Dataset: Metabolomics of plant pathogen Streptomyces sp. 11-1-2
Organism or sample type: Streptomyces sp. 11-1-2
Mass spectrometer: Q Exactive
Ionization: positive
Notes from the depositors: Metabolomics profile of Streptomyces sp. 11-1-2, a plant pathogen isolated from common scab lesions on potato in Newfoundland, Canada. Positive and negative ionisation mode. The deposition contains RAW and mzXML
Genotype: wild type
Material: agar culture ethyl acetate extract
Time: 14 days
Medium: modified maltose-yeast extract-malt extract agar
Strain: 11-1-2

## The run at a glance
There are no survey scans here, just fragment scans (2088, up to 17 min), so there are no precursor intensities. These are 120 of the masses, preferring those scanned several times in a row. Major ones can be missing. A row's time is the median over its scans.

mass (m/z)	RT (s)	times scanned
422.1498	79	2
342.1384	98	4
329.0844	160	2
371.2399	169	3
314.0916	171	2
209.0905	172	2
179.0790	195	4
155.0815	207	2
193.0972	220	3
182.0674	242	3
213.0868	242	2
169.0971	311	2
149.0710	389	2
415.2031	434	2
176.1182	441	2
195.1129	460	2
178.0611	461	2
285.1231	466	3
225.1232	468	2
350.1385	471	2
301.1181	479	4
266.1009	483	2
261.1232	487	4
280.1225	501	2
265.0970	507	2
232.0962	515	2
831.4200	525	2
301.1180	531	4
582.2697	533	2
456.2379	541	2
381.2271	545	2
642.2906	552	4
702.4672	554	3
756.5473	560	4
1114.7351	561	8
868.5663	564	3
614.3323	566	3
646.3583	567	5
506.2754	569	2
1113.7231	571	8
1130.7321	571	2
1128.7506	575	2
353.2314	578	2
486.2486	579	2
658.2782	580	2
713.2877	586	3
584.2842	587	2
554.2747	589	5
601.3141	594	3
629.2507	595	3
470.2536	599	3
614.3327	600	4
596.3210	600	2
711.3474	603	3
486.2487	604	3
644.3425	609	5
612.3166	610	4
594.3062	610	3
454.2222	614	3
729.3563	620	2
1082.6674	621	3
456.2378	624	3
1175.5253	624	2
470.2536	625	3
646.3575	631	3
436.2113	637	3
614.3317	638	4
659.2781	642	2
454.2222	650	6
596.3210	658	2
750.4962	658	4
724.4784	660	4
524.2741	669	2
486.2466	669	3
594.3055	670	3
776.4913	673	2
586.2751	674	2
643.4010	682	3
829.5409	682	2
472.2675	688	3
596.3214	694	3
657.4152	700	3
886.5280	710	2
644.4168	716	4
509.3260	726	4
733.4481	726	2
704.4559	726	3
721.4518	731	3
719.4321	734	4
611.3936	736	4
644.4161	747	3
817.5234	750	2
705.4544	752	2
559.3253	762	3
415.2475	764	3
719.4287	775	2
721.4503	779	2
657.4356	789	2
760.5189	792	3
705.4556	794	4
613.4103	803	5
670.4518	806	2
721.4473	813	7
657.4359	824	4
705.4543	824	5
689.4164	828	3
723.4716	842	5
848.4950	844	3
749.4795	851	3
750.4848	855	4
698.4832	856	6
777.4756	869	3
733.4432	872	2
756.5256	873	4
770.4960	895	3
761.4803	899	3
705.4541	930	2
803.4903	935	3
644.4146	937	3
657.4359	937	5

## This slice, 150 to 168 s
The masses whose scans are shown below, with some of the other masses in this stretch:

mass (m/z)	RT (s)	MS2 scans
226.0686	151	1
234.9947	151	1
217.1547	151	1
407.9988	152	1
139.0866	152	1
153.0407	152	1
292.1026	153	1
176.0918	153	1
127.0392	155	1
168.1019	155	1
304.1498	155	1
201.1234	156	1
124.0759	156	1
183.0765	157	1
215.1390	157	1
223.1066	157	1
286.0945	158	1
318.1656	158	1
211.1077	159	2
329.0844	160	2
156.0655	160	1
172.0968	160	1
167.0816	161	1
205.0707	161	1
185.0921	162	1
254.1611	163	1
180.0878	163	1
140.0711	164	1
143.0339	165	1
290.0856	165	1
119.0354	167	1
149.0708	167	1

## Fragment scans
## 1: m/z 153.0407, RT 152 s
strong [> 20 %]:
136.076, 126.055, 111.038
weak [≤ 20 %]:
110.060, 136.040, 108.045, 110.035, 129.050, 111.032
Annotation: Likely formula C5H4N4O2 ([M+H]+, ion C5H5N4O2+). Some main peaks are unassigned, so the spectrum may be mixed.

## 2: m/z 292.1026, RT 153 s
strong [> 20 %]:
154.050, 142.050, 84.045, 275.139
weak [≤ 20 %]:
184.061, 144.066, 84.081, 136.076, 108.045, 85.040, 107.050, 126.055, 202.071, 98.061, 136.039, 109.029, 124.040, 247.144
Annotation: The ion is C11H18NO8+. Estimated probability 0.98.
Peak assignments:
- 202.071: C8H12NO5+ (C3H6O3 lost)
- 184.061: C8H10NO4+ (C3H8O4 lost)
- 154.050: C7H8NO3+ (C4H10O5 lost)
- 144.066: C6H10NO3+ (C5H8O5 lost)
- 142.050: C6H8NO3+ (C5H10O5 lost)
- 136.076: C8H10NO+ (C3H8O7 lost)
- 136.039: C7H6NO2+
- 126.055: C6H8NO2+ (C5H10O6 lost)
- 124.040: C6H6NO2+ (C5H12O6 lost)
- 109.029: C6H5O2+ (C5H13NO6 lost)
- 108.045: C6H6NO+ (C5H12O7 lost)
- 107.050: C7H7O+ (C4H11NO7 lost)
- 98.061: C5H8NO+ (C6H10O7 lost)
- 84.081: C5H10N+
- 84.045: C4H6NO+

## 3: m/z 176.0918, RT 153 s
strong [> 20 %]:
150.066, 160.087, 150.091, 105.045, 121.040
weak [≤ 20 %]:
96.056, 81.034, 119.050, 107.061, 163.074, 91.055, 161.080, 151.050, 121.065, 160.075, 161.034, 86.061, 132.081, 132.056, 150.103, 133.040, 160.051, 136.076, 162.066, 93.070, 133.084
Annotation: Tentative composition C7H14NO4+. Some main peaks are unassigned, so the spectrum may be mixed.

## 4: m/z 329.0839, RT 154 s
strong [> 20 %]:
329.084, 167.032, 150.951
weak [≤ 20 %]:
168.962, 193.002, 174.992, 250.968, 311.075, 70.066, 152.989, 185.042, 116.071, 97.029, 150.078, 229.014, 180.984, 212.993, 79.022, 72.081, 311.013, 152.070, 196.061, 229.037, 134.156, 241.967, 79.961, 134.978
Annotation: Losses from the precursor: C6H10O5 to 167.032. Low-mass fragments fit 152.070 C8H10NO2+, 150.078 C6H8N5+, 116.071 C5H10NO2+, 97.029 C5H5O2+, 72.081 C4H10N+, 70.066 C4H8N+. No confident formula. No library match.

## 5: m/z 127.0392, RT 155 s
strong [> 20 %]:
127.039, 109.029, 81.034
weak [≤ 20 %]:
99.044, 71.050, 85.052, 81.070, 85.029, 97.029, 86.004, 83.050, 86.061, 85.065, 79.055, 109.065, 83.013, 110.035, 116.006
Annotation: The ion is C6H7O3+. Estimated probability 1.00.
Peak assignments:
- 127.039: precursor
- 109.029: C6H5O2+ (H2O lost)
- 99.044: C5H7O2+ (CO lost)
- 97.029: C5H5O2+ (CH2O lost)
- 85.029: C4H5O2+ (C2H2O lost)
- 83.050: C5H7O+ (CO2 lost)
- 83.013: C4H3O2+ (C2H4O lost)
- 81.034: C5H5O+ (CH2O2 lost)
- 71.050: C4H7O+ (C2O2 lost)

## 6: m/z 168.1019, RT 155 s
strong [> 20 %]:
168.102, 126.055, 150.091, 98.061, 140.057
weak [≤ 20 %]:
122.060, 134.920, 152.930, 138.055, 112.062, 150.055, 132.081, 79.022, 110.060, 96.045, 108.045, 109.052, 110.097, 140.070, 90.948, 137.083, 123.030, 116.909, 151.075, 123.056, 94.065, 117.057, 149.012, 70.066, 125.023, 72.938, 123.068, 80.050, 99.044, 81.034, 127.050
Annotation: Likely formula C9H13NO2 ([M+H]+, ion C9H14NO2+). Estimated probability 0.84.
Ranked candidates for C9H13NO2 [M+H]+:
- 4-(3-hydroxypropylamino)phenol, OCCCNc1ccc(O)cc1, p=0.17
- other, p=0.83
Peak assignments:
- 168.102: precursor
- 151.075: C9H11O2+ (NH3 lost)
- 150.091: C9H12NO+ (H2O lost)
- 140.070: C7H10NO2+ (C2H4 lost)
- 138.055: C7H8NO2+ (C2H6 lost)
- 132.081: C9H10N+ (2 H2O lost)
- 126.055: C6H8NO2+ (C3H6 lost)
- 122.060: C7H8NO+ (C2H6O lost)
- 110.097: C7H12N+ (C2H2O2 lost)
- 110.060: C6H8NO+ (C3H6O lost)
- 108.045: C6H6NO+ (C3H8O lost)
- 99.044: C5H7O2+ (C4H7N lost)
- 98.061: C5H8NO+ (C4H6O lost)
- 96.045: C5H6NO+ (C4H8O lost)
- 94.065: C6H8N+ (C3H6O2 lost)
- 81.034: C5H5O+ (C4H9NO lost)
- 80.050: C5H6N+ (C4H8O2 lost)
- 70.066: C4H8N+ (C5H6O2 lost)

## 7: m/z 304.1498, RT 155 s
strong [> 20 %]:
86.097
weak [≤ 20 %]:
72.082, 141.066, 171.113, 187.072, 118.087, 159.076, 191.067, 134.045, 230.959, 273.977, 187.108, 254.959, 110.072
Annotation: Likely formula C12H21N3O6 ([M+H]+, ion C12H22N3O6+). Estimated probability 0.93.
Peak assignments:
- 191.067: C6H11N2O5+ (C6H11NO lost)
- 187.108: C8H15N2O3+ (C4H7NO3 lost)
- 187.072: C7H11N2O4+ (C5H11NO2 lost)
- 171.113: C8H15N2O2+ (C4H7NO4 lost)
- 159.076: C6H11N2O3+ (C6H11NO3 lost)
- 141.066: C6H9N2O2+ (C6H13NO4 lost)
- 134.045: C4H8NO4+ (C8H14N2O2 lost)
- 118.087: C5H12NO2+ (C7H10N2O4 lost)
- 110.072: C5H8N3+ (C7H14O6 lost)
- 86.097: C5H12N+
- 72.082: C4H10N+

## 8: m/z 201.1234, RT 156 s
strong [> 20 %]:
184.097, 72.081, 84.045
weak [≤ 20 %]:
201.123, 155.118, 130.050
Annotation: The ion is C9H17N2O3+. Estimated probability 1.00. Likely class: Carboxylic acids and derivatives. May be an in-source fragment.
Peak assignments:
- 201.123: precursor
- 184.097: C9H14NO3+ (NH3 lost)
- 155.118: C8H15N2O+ (CH2O2 lost)
- 130.050: C5H8NO3+ (C4H9N lost)
- 84.045: C4H6NO+ (C5H11NO2 lost)
- 72.081: C4H10N+ (C5H7NO3 lost)

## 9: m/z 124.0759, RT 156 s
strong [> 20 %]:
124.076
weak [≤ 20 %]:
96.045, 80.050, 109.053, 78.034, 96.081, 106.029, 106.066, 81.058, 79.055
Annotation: The ion is C7H10NO+. Estimated probability 1.00.
Peak assignments:
- 124.076: precursor
- 109.053: C6H7NO+•
- 106.066: C7H8N+ (H2O lost)
- 96.081: C6H10N+ (CO lost)
- 96.045: C5H6NO+ (C2H4 lost)
- 80.050: C5H6N+ (C2H4O lost)
- 79.055: C6H7+ (CH3NO lost)
- 78.034: C5H4N+ (C2H6O lost)

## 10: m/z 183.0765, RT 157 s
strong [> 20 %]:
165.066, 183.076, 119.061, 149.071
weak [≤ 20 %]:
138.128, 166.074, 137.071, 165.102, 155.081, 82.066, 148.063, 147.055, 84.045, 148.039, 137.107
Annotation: Likely formula C8H10N2O3 ([M+H]+, ion C8H11N2O3+). Estimated probability 0.93.
Ranked candidates for C8H10N2O3 [M+H]+:
- Cc1ncc(CO)c(C=NO)c1O, p=0.39
- Cc1c(CO)cnc(C=NO)c1O, p=0.08
- other, p=0.53
Peak assignments:
- 183.076: precursor
- 166.074: C8H10N2O2+•
- 165.066: C8H9N2O2+ (H2O lost)
- 155.081: C7H11N2O2+ (CO lost)
- 148.039: C8H6NO2+ (H2O + NH3 lost)
- 147.055: C8H7N2O+ (2 H2O lost)
- 137.071: C7H9N2O+ (CH2O2 lost)
- 119.061: C7H7N2+ (CH2O2 + H2O lost)
- 84.045: C4H6NO+ (C4H5NO2 lost)
- 82.066: C5H8N+ (C3H3NO3 lost)

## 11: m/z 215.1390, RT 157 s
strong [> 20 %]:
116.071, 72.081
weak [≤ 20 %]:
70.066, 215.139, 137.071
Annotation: Likely formula C10H18N2O3 ([M+H]+, ion C10H19N2O3+). Estimated probability 0.99. Likely class: Carboxylic acids and derivatives.
Peak assignments:
- 215.139: precursor
- 137.071: C7H9N2O+
- 116.071: C5H10NO2+ (C5H9NO lost)
- 72.081: C4H10N+ (C6H9NO3 lost)
- 70.066: C4H8N+ (C6H11NO3 lost)

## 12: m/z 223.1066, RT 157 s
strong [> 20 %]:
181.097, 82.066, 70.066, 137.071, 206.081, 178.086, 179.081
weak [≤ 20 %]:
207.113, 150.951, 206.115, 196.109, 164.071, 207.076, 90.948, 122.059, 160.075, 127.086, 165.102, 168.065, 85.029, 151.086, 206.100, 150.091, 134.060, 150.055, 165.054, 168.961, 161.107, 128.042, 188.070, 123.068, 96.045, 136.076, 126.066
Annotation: Losses from the precursor: NH3 to 206.081, C2H2O to 181.097, CH3NO to 178.086. Low-mass fragments fit 161.107 C10H13N2+, 137.071 C7H9N2O+, 85.029 C4H5O2+, 82.066 C5H8N+. No confident formula. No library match.

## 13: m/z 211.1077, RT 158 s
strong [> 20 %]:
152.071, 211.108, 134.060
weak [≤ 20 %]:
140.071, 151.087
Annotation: Likely formula C10H14N2O3 ([M+H]+, ion C10H15N2O3+). Estimated probability 0.99. Likely class: Pyridines and derivatives.
Ranked candidates for C10H14N2O3 [M+H]+:
- CC(=O)NCc1c(CO)cnc(C)c1O, p=0.57
- CC(=O)NCc1c(C)cc(C)n(O)c1=O, p=0.04
- CC(=O)OCc1cnc(C)c(O)c1CN, p=0.04
- other, p=0.35
Peak assignments:
- 211.108: precursor
- 152.071: C8H10NO2+ (C2H5NO lost)
- 151.087: C8H11N2O+ (C2H4O2 lost)
- 140.071: C7H10NO2+ (C3H5NO lost)
- 134.060: C8H8NO+ (C2H7NO2 lost)

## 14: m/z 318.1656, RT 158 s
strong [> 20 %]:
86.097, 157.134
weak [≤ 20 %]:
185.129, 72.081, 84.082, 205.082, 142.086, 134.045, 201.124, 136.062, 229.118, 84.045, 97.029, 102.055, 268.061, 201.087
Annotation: Likely formula C13H23N3O6 ([M+H]+, ion C13H24N3O6+). Estimated probability 0.98.
Peak assignments:
- 229.118: C10H17N2O4+ (C3H7NO2 lost)
- 205.082: C7H13N2O5+ (C6H11NO lost)
- 201.124: C9H17N2O3+ (C4H7NO3 lost)
- 201.087: C8H13N2O4+ (C5H11NO2 lost)
- 185.129: C9H17N2O2+ (C4H7NO4 lost)
- 157.134: C8H17N2O+ (C5H7NO5 lost)
- 142.086: C7H12NO2+ (C6H12N2O4 lost)
- 134.045: C4H8NO4+ (C9H16N2O2 lost)
- 102.055: C4H8NO2+
- 97.029: C5H5O2+
- 86.097: C5H12N+
- 84.082: C5H10N+
- 84.045: C4H6NO+
- 72.081: C4H10N+

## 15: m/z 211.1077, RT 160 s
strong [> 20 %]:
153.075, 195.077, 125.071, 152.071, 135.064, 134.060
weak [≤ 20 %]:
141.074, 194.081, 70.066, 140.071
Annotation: The ion is C10H15N2O3+. Estimated probability 0.95.
Peak assignments:
- 195.077: C9H11N2O3+ (CH4 lost)
- 194.081: C10H12NO3+ (NH3 lost)
- 152.071: C8H10NO2+ (C2H5NO lost)
- 140.071: C7H10NO2+ (C3H5NO lost)
- 134.060: C8H8NO+ (C2H7NO2 lost)
- 125.071: C6H9N2O+ (C4H6O2 lost)
- 70.066: C4H8N+ (C6H7NO3 lost)

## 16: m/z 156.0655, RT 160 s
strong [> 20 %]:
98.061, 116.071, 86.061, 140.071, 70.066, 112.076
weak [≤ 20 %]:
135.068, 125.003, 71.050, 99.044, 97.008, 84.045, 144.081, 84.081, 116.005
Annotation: The ion is C7H10NO3+. Estimated probability 1.00.
Peak assignments:
- 112.076: C6H10NO+ (CO2 lost)
- 99.044: C5H7O2+ (C2H3NO lost)
- 98.061: C5H8NO+ (C2H2O2 lost)
- 86.061: C4H8NO+ (C3H2O2 lost)
- 84.081: C5H10N+ (C2O3 lost)
- 84.045: C4H6NO+ (C3H4O2 lost)
- 71.050: C4H7O+ (C3H3NO2 lost)
- 70.066: C4H8N+ (C3H2O3 lost)

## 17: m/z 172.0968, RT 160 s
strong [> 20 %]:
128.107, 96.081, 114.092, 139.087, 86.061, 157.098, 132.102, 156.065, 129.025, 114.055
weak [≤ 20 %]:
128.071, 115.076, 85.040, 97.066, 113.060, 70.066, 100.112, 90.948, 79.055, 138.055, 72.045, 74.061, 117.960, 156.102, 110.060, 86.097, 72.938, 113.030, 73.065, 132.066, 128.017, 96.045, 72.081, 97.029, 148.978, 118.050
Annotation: Likely formula C8H13NO3 ([M+H]+, ion C8H14NO3+). Estimated probability 0.83.
Peak assignments:
- 156.065: C7H10NO3+ (CH4 lost)
- 138.055: C7H8NO2+
- 132.066: C5H10NO3+ (C3H4 lost)
- 128.107: C7H14NO+ (CO2 lost)
- 128.071: C6H10NO2+ (C2H4O lost)
- 118.050: C4H8NO3+ (C4H6 lost)
- 115.076: C6H11O2+ (C2H3NO lost)
- 114.092: C6H12NO+ (C2H2O2 lost)
- 114.055: C5H8NO2+ (C3H6O lost)
- 113.060: C6H9O2+ (C2H5NO lost)
- 110.060: C6H8NO+ (C2H6O2 lost)
- 100.112: C6H14N+ (C2O3 lost)
- 97.066: C6H9O+ (C2H5NO2 lost)
- 97.029: C5H5O2+ (C3H9NO lost)
- 96.081: C6H10N+ (C2H4O3 lost)
- 96.045: C5H6NO+ (C3H8O2 lost)
- 86.097: C5H12N+ (C3H2O3 lost)
- 86.061: C4H8NO+ (C4H6O2 lost)
- 79.055: C6H7+ (C2H7NO3 lost)
- 74.061: C3H8NO+ (C5H6O2 lost)
- 73.065: C4H9O+ (C4H5NO2 lost)
- 72.081: C4H10N+ (C4H4O3 lost)
- 72.045: C3H6NO+ (C5H8O2 lost)
- 70.066: C4H8N+ (C4H6O3 lost)

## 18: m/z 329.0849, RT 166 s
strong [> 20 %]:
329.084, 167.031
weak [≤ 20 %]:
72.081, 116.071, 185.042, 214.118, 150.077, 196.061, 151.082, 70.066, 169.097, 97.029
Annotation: Tentative composition C12H18NaO9+. Estimated probability 0.68.
Ranked candidates for C12H18O9 [M+Na]+:
- CC1OC(CO)=C(OC2OC(CO)C(O)C(O)C2O)C1=O, p=0.05
- Penicitriketo, CC(=O)C1(O)C=C(OC2OC(CO)C(O)C(O)C2O)CO1, p=0.05
- other, p=0.90
Peak assignments:
- 329.084: precursor
- 185.042: C6H10NaO5+ (C6H8O4 lost)
- 167.031: C6H8NaO4+ (C6H10O5 lost)
- 97.029: C5H5O2+

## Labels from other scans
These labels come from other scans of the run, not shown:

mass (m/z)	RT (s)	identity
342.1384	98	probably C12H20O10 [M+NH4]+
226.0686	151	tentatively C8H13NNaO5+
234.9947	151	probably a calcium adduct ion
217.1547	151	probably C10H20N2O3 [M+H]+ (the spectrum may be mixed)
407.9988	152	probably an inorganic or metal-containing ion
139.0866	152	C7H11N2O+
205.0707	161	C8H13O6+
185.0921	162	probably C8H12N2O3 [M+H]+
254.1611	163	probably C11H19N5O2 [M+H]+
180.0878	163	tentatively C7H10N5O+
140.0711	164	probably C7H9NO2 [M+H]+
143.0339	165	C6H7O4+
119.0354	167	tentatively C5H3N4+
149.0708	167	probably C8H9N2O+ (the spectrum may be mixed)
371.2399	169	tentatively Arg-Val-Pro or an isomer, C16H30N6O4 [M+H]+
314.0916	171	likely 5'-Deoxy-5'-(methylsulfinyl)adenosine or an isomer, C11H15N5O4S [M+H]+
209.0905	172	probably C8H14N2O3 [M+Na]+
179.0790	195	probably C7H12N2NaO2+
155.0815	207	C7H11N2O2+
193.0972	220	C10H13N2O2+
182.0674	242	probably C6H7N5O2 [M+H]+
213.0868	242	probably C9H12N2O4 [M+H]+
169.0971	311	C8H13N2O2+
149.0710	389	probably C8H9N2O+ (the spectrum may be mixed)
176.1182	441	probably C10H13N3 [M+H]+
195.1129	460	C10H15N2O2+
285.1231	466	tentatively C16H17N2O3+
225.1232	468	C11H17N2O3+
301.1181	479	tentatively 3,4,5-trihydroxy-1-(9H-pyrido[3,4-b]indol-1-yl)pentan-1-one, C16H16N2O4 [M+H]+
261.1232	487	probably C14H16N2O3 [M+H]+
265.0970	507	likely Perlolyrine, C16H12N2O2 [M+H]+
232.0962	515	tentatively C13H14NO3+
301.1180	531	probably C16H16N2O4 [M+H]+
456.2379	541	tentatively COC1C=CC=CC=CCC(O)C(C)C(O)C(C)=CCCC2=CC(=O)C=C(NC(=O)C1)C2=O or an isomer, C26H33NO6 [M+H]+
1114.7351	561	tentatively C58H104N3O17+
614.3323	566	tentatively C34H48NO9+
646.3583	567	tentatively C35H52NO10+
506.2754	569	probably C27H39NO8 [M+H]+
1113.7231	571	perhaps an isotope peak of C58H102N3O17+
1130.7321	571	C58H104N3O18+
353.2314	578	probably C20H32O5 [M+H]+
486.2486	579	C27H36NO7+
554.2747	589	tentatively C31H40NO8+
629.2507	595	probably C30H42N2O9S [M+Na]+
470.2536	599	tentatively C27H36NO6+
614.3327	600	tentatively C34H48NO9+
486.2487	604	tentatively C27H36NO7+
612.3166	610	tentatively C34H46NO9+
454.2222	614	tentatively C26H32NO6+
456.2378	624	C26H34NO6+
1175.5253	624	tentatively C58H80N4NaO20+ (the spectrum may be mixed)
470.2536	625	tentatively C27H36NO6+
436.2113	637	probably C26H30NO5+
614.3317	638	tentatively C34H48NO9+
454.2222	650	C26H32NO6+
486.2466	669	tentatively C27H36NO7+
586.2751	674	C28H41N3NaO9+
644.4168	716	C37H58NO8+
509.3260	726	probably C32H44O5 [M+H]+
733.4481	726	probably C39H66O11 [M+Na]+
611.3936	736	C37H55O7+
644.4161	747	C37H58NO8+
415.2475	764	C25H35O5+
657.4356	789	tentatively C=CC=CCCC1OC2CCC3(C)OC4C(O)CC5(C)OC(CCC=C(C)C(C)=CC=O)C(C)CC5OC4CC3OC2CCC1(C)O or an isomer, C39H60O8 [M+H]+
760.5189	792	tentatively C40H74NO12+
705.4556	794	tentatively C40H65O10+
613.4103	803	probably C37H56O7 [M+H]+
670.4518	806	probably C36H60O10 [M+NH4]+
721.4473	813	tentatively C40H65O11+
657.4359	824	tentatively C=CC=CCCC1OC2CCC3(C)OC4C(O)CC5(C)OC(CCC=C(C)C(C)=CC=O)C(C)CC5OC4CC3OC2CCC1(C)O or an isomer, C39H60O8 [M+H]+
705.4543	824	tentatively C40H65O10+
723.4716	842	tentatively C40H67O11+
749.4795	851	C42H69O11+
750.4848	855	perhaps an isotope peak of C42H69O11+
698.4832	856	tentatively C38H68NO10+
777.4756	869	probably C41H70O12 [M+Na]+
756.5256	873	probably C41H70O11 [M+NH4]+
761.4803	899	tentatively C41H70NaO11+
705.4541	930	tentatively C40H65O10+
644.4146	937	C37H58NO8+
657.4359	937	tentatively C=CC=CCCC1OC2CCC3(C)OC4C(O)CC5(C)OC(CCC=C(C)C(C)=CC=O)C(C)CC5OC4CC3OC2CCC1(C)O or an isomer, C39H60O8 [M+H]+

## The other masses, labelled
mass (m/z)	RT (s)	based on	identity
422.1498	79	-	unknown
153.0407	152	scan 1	probably C5H4N4O2 [M+H]+ (the spectrum may be mixed)
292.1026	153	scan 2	C11H18NO8+
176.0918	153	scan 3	tentatively C7H14NO4+ (the spectrum may be mixed)
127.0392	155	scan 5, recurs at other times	C6H7O3+ (perhaps background, or a peak's tail)
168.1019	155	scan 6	probably C9H13NO2 [M+H]+
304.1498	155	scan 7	probably C12H21N3O6 [M+H]+
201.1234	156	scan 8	C9H17N2O3+
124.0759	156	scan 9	C7H10NO+
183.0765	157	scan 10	probably C8H10N2O3 [M+H]+
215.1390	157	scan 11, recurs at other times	probably C10H18N2O3 [M+H]+ (perhaps background, or a peak's tail)
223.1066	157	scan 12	unknown
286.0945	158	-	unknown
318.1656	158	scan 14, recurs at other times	probably C13H23N3O6 [M+H]+ (perhaps background, or a peak's tail)
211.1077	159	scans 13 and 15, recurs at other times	probably C10H14N2O3 [M+H]+ (perhaps background, or a peak's tail)
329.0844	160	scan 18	tentatively C12H18NaO9+
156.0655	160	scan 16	C7H10NO3+
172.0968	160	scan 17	probably C8H13NO3 [M+H]+
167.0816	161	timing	probably [M+H-H2O]+ of the molecule that gives 185.0921 (C8H12N2O3)
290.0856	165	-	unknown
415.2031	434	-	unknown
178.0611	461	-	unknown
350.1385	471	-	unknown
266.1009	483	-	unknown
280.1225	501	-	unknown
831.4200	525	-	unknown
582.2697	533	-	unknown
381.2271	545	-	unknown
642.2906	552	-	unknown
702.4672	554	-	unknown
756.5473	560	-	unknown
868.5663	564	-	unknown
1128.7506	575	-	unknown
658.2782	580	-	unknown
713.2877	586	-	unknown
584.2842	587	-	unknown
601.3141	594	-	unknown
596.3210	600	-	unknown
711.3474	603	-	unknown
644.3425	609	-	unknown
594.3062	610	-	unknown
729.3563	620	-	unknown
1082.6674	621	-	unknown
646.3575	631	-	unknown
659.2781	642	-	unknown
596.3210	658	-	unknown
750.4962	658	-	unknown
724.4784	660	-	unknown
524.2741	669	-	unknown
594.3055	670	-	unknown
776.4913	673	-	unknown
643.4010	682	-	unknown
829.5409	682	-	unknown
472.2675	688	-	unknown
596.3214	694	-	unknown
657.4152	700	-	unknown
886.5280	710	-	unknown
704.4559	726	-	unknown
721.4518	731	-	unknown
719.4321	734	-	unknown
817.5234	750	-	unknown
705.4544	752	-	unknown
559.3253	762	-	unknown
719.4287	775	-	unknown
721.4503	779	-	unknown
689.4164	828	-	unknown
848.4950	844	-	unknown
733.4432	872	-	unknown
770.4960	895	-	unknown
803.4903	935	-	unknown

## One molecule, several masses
- At 162 s, 2 masses probably come from one molecule, C8H12N2O3: 185.0921 [M+H]+ and 167.0816 [M+H-H2O]+.